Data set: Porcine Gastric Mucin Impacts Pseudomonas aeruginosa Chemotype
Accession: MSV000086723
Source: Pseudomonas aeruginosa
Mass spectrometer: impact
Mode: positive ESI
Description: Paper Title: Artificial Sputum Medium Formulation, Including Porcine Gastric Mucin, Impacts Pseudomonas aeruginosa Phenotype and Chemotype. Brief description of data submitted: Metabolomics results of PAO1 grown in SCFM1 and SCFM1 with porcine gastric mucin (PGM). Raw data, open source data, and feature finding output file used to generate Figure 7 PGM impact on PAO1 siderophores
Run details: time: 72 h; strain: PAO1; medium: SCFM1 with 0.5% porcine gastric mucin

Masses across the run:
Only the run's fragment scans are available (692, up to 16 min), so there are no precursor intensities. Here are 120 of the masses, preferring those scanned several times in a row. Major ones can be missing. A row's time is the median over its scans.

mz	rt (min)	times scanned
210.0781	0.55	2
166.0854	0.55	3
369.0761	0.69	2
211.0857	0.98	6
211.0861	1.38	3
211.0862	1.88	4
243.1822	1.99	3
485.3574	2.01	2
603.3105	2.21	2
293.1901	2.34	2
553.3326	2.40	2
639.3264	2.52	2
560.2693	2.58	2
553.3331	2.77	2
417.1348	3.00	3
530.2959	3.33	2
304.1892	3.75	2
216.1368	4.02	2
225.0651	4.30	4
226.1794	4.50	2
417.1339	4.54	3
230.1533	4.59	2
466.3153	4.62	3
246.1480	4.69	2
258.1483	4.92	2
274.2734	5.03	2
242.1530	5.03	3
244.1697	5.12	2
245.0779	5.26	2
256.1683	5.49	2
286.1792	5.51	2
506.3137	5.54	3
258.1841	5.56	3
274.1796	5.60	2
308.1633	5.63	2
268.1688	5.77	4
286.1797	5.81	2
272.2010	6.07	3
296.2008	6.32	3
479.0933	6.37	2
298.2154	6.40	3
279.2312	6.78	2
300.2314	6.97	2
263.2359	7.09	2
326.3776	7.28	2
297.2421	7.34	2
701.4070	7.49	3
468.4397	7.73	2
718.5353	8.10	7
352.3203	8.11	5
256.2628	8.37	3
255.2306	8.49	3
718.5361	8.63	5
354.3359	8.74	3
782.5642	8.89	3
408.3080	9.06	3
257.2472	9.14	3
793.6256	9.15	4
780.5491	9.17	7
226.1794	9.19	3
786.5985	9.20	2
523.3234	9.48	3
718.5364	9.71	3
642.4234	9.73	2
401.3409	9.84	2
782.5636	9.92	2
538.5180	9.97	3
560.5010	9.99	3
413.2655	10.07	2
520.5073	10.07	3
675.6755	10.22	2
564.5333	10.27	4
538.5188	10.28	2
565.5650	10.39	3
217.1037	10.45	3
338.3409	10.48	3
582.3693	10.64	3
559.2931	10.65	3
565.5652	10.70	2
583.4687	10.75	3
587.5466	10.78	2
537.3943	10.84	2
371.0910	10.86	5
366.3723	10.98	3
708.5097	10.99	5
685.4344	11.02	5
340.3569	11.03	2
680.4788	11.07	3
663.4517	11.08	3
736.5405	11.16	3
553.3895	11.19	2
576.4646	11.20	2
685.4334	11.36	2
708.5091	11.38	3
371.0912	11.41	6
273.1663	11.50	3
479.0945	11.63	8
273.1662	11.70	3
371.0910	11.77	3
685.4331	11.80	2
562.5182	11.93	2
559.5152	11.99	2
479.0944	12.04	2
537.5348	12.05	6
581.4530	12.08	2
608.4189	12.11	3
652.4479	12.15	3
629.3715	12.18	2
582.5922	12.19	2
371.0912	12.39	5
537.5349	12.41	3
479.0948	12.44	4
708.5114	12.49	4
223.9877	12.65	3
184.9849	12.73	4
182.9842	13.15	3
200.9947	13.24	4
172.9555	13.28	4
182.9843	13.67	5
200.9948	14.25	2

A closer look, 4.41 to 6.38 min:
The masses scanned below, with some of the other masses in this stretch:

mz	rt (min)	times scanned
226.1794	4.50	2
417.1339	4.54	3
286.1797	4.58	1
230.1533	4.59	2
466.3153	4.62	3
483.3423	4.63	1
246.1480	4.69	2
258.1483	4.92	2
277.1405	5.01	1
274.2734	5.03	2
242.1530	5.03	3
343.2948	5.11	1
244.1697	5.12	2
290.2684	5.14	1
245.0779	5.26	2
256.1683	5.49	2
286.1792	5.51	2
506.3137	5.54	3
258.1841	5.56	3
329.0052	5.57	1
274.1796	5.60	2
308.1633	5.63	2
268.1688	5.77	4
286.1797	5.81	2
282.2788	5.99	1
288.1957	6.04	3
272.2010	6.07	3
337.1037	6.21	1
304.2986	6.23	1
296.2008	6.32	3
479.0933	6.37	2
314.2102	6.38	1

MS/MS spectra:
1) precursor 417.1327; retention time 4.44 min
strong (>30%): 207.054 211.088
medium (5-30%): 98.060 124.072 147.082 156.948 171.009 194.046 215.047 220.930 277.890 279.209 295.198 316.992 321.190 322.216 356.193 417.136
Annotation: Small ions: 98.060 C5H8NO+.

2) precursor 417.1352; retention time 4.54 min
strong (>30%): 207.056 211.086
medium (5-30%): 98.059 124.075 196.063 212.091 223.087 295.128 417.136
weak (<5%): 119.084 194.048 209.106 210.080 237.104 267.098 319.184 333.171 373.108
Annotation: Candidate ion formulas, none certain: C14H29N2O8S2+ 0.12.

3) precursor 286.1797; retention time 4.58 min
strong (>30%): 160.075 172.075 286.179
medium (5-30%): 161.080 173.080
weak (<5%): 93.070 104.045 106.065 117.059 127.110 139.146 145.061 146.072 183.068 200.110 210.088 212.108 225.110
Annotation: Candidate ion formulas, none certain: C18H24NO2+ 0.86. If right, neutral C18H23NO2, [M+H]+. If C18H24NO2+: peaks explained: 172.075 C11H10NO+, 160.075 C10H10NO+, 93.070 C7H9+.

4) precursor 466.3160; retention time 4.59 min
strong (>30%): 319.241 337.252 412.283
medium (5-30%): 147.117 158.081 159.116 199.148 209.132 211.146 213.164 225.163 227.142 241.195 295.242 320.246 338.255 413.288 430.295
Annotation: [M+H]+, C26H43NO6, CC(CCC(=O)NCC(=O)O)C1CCC2C3C(O)CC4CC(O)CCC4(C)C3CC(O)C12C, glycocholic acid [level 2] Regioisomers cannot be ruled out by MS2.
Fragment ions:
- 147.117 C11H15+
- 158.081 C7H12NO3+ (piece *C(C)CCC(=O)NCC(=O)O)
- 159.116 C12H15+
- 199.148 C15H19+
- 209.132 C16H17+
- 211.146 C16H19+
- 213.164 C16H21+
- 225.163 C17H21+
- 227.142 C16H19O+
- 241.195 C18H25+
- 319.241 C24H31+
- 337.252 C24H33O+
- 412.283 C26H38NO3+ (loss of 3 H2O)
- 430.295 C26H40NO4+ (loss of 2 H2O)

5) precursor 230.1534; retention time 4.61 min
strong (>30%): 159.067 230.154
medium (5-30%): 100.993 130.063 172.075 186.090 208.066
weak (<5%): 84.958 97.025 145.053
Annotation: C15H20NO+; most likely C15H19NO as [M+H]+. No structure assigned. (p = 0.96).
Fragment ions:
- 159.067 C10H9NO+•
- 172.075 C11H10NO+ (loss of C4H10)
- 186.090 C12H12NO+ (loss of C3H8)
- 230.154 precursor
Structure candidates for C15H19NO [M+H]+, most likely first:
- 2-hexyl-1H-quinolin-4-one, CCCCCCc1cc(=O)c2ccccc2[nH]1 (in silico) 19%
- 2-(2,3-dimethylbutyl)quinoline-4-one, CC(C)C(C)Cc1cc(=O)c2ccccc2[nH]1 7%
- none of these 74%

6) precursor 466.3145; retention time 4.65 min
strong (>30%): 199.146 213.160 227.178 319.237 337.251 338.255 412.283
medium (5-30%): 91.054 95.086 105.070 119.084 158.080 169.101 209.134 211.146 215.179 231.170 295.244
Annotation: Composition C26H44NO6+; not identified further. (p = 1.00). Likely class: Steroids and steroid derivatives.
Fragment ions:
- 91.054 C7H7+
- 95.086 C7H11+
- 105.070 C8H9+
- 119.084 C9H11+
- 158.080 C7H12NO3+
- 169.101 C13H13+
- 215.179 C16H23+
- 227.178 C17H23+
- 337.251 C24H33O+
- 412.283 C26H38NO3+ (loss of 3 H2O)

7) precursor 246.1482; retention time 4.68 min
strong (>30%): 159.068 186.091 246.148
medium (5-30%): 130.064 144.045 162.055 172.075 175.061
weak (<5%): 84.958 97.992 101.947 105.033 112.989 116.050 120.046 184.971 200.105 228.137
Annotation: C15H20NO2+; most likely C15H19NO2 as [M+H]+. No structure assigned. (p = 0.98).
Fragment ions:
- 130.064 C9H8N+
- 159.068 C10H9NO+•
- 162.055 C9H8NO2+ (loss of C6H12)
- 172.075 C11H10NO+ (loss of C4H10O)
- 186.091 C12H12NO+ (loss of C3H8O)
- 246.148 precursor
Structure candidates for C15H19NO2 [M+H]+, most likely first:
- 2-hexyl-1-hydroxyquinolin-4-one, CCCCCCc1cc(=O)c2ccccc2n1O 47%
- none of these 53%

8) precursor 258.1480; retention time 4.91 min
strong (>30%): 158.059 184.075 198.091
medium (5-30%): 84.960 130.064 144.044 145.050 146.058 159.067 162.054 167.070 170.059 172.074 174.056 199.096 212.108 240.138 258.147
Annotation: Candidate ion formulas, none certain: C16H20NO2+ 0.94. If right, neutral C16H19NO2, [M+H]+. If C16H20NO2+: assigned product ions: 240.138 C16H18NO+, 198.091 C13H12NO+, 184.075 C12H10NO+, 170.059 C11H8NO+, 162.054 C9H8NO2+, 158.059 C10H8NO+, 144.044 C9H6NO+, 130.064 C9H8N+.

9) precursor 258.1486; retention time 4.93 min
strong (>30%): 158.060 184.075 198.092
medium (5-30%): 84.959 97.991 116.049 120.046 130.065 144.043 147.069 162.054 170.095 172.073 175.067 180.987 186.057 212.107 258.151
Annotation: Losses from the precursor: C2H6O to 212.107. Candidate ion formulas, none certain: C16H20NO2+ 0.82. If right, neutral C16H19NO2, [M+H]+. If C16H20NO2+: peaks explained: 212.107 C14H14NO+, 198.092 C13H12NO+, 184.075 C12H10NO+, 170.095 C12H12N+, 162.054 C9H8NO2+, 158.060 C10H8NO+, 144.043 C9H6NO+, 130.065 C9H8N+, 116.049 C8H6N+.

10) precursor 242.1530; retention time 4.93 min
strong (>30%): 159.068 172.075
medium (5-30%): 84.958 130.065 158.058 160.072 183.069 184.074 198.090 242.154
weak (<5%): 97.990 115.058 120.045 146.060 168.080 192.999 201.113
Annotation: Composition C16H20NO+; not identified further. (p = 1.00).
Fragment ions:
- 130.065 C9H8N+
- 159.068 C10H9NO+•
- 172.075 C11H10NO+ (loss of C5H10)
- 198.090 C13H12NO+ (loss of C3H8)
- 242.154 precursor

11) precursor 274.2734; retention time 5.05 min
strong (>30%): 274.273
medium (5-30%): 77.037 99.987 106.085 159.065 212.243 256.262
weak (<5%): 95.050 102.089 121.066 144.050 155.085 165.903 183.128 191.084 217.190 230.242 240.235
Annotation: Composition C16H36NO2+; not identified further.

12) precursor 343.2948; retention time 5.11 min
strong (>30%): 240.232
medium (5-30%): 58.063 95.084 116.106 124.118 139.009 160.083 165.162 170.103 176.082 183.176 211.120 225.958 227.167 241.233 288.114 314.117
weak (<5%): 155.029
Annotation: Composition C19H39N2O3+; not identified further. A better scan would help confirm this. (p = 0.98).
Fragment ions:
- 240.232 C15H30NO+

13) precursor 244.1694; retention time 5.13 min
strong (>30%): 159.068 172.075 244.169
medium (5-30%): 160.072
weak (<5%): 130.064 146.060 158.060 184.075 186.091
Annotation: [M+H]+ of HHQ (C16H21NO); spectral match. CCCCCCCc1cc(=O)c2ccccc2[nH]1.
Fragment ions:
- 130.064 C9H8N+
- 146.060 C9H8NO+ (piece *c1cc(=O)c2ccccc2[nH]1)
- 158.060 C10H8NO+ (piece *Cc1cc(=O)c2ccccc2[nH]1)
- 159.068 C10H9NO+•
- 172.075 C11H10NO+ (piece *CCc1cc(=O)c2ccccc2[nH]1)
- 186.091 C12H12NO+ (piece *CCCc1cc(=O)c2ccccc2[nH]1)
- 244.169 precursor

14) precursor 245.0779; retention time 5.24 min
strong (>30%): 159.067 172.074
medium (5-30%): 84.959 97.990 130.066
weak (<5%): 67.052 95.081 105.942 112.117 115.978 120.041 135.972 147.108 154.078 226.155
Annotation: Composition C12H14NaO4+; not identified further. Another ion of the same compound would help confirm this.

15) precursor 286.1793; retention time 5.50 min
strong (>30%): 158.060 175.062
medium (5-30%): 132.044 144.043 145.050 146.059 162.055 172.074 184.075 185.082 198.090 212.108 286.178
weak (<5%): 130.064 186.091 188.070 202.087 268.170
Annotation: C18H24NO2+; most likely C18H23NO2 as [M+H]+. No structure assigned. (p = 0.97).
Fragment ions:
- 130.064 C9H8N+
- 132.044 C8H6NO+
- 144.043 C9H6NO+
- 146.059 C9H8NO+
- 158.060 C10H8NO+
- 162.055 C9H8NO2+
- 175.062 C10H9NO2+•
- 184.075 C12H10NO+
- 188.070 C11H10NO2+ (loss of C7H14)
- 198.090 C13H12NO+ (loss of C5H12O)
- 268.170 C18H22NO+ (loss of H2O)
- 286.178 precursor
Structure candidates for C18H23NO2 [M+H]+, most likely first:
- 1-hydroxy-2-(non-1-en-1-yl)quinolin-4-one, CCCCCCCC=Cc1cc(=O)c2ccccc2n1O 48%
- CCCCCC=CCc1c(C)c(O)c2ccccc2[n+]1[O-] 19%
- none of these 33%

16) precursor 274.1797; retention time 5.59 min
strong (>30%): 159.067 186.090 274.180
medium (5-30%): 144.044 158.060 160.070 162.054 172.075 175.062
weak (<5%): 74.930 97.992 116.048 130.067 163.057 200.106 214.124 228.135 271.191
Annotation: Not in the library, but it fragments like 2-Nonylquinolin-4(1h)-One (CCCCCCCCCc1cc(=O)c2ccccc2[nH]1) offset by +1.9793 = +O -CH2. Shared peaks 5, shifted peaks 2. So [M+H]+ of C17H23NO2. The link is tentative.
Fragment ions:
- 158.060 C10H8NO+
- 159.067 C10H9NO+•
- 162.054 C9H8NO2+
- 172.075 C11H10NO+
- 175.062 C10H9NO2+•
- 186.090 C12H12NO+ (loss of C5H12O)
- 274.180 precursor

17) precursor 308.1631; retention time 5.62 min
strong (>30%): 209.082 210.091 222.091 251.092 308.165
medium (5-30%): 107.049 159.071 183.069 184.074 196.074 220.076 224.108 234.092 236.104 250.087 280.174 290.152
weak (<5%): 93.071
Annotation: C20H22NO2+; most likely C20H21NO2 as [M+H]+. No structure assigned. (p = 0.92).
Fragment ions:
- 107.049 C7H7O+
- 196.074 C13H10NO+
- 209.082 C14H11NO+•
- 210.091 C14H12NO+ (loss of C6H10O)
- 220.076 C15H10NO+ (loss of C5H12O)
- 222.091 C15H12NO+ (loss of C5H10O)
- 234.092 C16H12NO+ (loss of C4H10O)
- 251.092 C16H13NO2+•
- 290.152 C20H20NO+ (loss of H2O)
- 308.165 precursor

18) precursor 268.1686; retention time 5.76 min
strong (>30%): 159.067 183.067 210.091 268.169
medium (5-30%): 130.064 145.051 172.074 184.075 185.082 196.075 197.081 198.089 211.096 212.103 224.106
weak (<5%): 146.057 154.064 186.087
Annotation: C18H22NO+; most likely C18H21NO as [M+H]+. No structure assigned. (p = 0.86).
Fragment ions:
- 130.064 C9H8N+
- 145.051 C9H7NO+•
- 159.067 C10H9NO+•
- 172.074 C11H10NO+ (loss of C7H12)
- 183.067 C12H9NO+•
- 184.075 C12H10NO+ (loss of C6H12)
- 196.075 C13H10NO+ (loss of C5H12)
- 210.091 C14H12NO+ (loss of C4H10)
- 224.106 C15H14NO+ (loss of C3H8)
- 268.169 precursor
Structure candidates for C18H21NO [M+H]+, most likely first:
- CCCCCC=CC=Cc1cc(=O)c2ccccc2[nH]1 (in silico) 11%
- CCCCC=C1CC1c1[nH]c2ccccc2c(=O)c1C 5%
- none of these 84%

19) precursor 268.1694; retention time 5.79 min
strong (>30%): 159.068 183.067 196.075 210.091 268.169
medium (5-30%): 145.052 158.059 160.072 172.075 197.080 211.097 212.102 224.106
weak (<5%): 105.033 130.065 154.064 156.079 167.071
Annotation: C18H22NO+; most likely C18H21NO as [M+H]+. No structure assigned. (p = 0.85).
Fragment ions:
- 145.052 C9H7NO+•
- 158.059 C10H8NO+
- 159.068 C10H9NO+•
- 172.075 C11H10NO+ (loss of C7H12)
- 183.067 C12H9NO+•
- 196.075 C13H10NO+ (loss of C5H12)
- 210.091 C14H12NO+ (loss of C4H10)
- 224.106 C15H14NO+ (loss of C3H8)
- 268.169 precursor
Structure candidates for C18H21NO [M+H]+, most likely first:
- CCCCCC=CC=Cc1cc(=O)c2ccccc2[nH]1 (in silico) 11%
- CCCCC=C1CC1c1[nH]c2ccccc2c(=O)c1C 5%
- none of these 84%

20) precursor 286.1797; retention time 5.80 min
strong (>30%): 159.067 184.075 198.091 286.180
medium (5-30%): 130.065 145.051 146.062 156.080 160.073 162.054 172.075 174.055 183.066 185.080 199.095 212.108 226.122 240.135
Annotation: C18H23NO2, [M+H]+: CCCCCC=CCc1c(C)c(O)c2ccccc2[n+]1[O-] or an isomer (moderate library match).
Fragment ions:
- 130.065 C9H8N+
- 156.080 C11H10N+
- 159.067 C10H9NO+•
- 162.054 C9H8NO2+
- 172.075 C11H10NO+
- 174.055 C10H8NO2+
- 184.075 C12H10NO+
- 198.091 C13H12NO+ (loss of C5H12O)
- 226.122 C15H16NO+ (loss of C3H8O)
- 286.180 precursor

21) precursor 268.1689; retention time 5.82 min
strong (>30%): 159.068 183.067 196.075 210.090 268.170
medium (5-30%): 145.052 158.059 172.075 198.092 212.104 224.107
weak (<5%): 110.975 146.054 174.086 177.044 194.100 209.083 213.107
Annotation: C18H22NO+; most likely C18H21NO as [M+H]+. No structure assigned. (p = 0.82).
Fragment ions:
- 145.052 C9H7NO+•
- 158.059 C10H8NO+
- 159.068 C10H9NO+•
- 172.075 C11H10NO+ (loss of C7H12)
- 183.067 C12H9NO+•
- 196.075 C13H10NO+ (loss of C5H12)
- 198.092 C13H12NO+ (loss of C5H10)
- 210.090 C14H12NO+ (loss of C4H10)
- 224.107 C15H14NO+ (loss of C3H8)
- 268.170 precursor
Structure candidates for C18H21NO [M+H]+, most likely first:
- CCCCCC=CC=Cc1cc(=O)c2ccccc2[nH]1 (in silico) 11%
- CCCCC=C1CC1c1[nH]c2ccccc2c(=O)c1C 5%
- none of these 84%

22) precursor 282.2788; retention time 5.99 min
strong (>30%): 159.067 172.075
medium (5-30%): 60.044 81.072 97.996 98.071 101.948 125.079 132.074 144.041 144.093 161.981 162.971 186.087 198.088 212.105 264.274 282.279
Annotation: Composition C18H36NO+; not identified further. Another ion of the same compound would help confirm this. Some main peaks are unassigned, so the spectrum may be mixed.

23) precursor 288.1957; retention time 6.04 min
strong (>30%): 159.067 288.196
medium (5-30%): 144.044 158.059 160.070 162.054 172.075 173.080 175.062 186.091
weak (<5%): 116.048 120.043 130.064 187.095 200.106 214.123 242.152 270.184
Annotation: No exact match. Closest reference: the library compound, CCCCCCCCCc1c(C)c(O)c2ccccc2[n+]1[O-] ([M+H]+ 302.2115), shifted by -14.0157 (-CH2). (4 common, 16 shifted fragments) Likely C18H25NO2, observed as [M+H]+. Reads as one CH2 fewer (demethylated form or lower homolog). The formula is firmer than the structure.
Fragment ions:
- 120.043 C7H6NO+
- 130.064 C9H8N+
- 144.044 C9H6NO+
- 158.059 C10H8NO+
- 159.067 C10H9NO+•
- 162.054 C9H8NO2+
- 172.075 C11H10NO+
- 186.091 C12H12NO+
- 200.106 C13H14NO+ (loss of C5H12O)
- 214.123 C14H16NO+ (loss of C4H10O)
- 270.184 C18H24NO+ (loss of H2O)
- 288.196 precursor

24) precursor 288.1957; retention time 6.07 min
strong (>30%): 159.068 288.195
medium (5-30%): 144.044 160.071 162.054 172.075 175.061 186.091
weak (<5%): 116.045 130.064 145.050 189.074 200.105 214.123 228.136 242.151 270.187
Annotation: Composition C18H26NO2+; not identified further. (p = 1.00).
Fragment ions:
- 144.044 C9H6NO+
- 159.068 C10H9NO+•
- 162.054 C9H8NO2+
- 172.075 C11H10NO+
- 186.091 C12H12NO+
- 214.123 C14H16NO+ (loss of C4H10O)
- 288.195 precursor

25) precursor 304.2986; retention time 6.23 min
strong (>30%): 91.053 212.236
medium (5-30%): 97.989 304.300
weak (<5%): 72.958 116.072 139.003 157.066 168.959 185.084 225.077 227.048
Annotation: Composition C21H38N+; not identified further. (p = 1.00).
Fragment ions:
- 91.053 C7H7+
- 212.236 C14H30N+ (loss of C7H8)
- 304.300 precursor

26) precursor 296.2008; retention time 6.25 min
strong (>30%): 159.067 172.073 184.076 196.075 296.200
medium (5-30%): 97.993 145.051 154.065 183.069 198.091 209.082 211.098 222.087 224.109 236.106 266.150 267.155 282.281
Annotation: Candidate ion formulas, none certain: C20H26NO+ 0.79. If right, neutral C20H25NO, [M+H]+. If C20H26NO+: fragments: 198.091 C13H12NO+, 196.075 C13H10NO+, 184.076 C12H10NO+, 154.065 C11H8N+.

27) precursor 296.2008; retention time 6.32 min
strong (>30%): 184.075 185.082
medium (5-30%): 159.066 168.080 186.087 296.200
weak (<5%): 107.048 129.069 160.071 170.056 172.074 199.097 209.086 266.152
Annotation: Formula only (level 4): ion C20H26NO+; adduct uncertain.
Fragment ions:
- 159.066 C10H9NO+•
- 168.080 C12H10N+
- 172.074 C11H10NO+
- 184.075 C12H10NO+
- 185.082 C12H11NO+•
- 296.200 precursor

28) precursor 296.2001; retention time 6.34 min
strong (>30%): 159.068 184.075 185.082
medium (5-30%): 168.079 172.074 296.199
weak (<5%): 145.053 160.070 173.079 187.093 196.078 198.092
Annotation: Level 4: C20H26NO+.
Fragment ions:
- 159.068 C10H9NO+•
- 172.074 C11H10NO+
- 184.075 C12H10NO+
- 185.082 C12H11NO+•
- 296.199 precursor

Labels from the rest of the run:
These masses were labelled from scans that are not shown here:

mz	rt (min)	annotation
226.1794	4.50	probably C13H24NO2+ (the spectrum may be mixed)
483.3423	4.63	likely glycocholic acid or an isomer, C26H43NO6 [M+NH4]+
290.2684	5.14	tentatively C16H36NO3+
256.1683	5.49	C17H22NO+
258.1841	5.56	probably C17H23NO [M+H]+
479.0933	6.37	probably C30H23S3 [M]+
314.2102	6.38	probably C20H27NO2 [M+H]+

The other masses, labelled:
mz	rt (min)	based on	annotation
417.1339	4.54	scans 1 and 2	not assigned
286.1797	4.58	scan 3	not assigned
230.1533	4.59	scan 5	probably C15H19NO [M+H]+
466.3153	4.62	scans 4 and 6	putatively glycocholic acid, C26H43NO6 [M+H]+
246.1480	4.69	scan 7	probably C15H19NO2 [M+H]+
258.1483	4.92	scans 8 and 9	not assigned
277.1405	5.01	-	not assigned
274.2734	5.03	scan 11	probably C16H36NO2+
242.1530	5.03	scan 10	C16H20NO+
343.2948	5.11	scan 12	probably C19H39N2O3+
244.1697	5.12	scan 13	putatively HHQ, C16H21NO [M+H]+
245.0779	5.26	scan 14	probably C12H14NaO4+
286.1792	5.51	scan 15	probably C18H23NO2 [M+H]+
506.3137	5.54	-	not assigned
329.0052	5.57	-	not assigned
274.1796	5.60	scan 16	probably C17H23NO2 [M+H]+
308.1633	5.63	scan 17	probably C20H21NO2 [M+H]+
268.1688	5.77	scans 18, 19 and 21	probably C18H21NO [M+H]+
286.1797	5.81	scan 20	tentatively CCCCCC=CCc1c(C)c(O)c2ccccc2[n+]1[O-] or an isomer, C18H23NO2 [M+H]+
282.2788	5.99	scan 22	probably C18H36NO+ (the spectrum may be mixed)
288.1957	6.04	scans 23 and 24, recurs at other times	probably C18H25NO2 [M+H]+ (perhaps background, or a peak's tail)
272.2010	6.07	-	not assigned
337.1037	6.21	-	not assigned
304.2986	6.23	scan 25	C21H38N+
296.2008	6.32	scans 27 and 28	C20H26NO+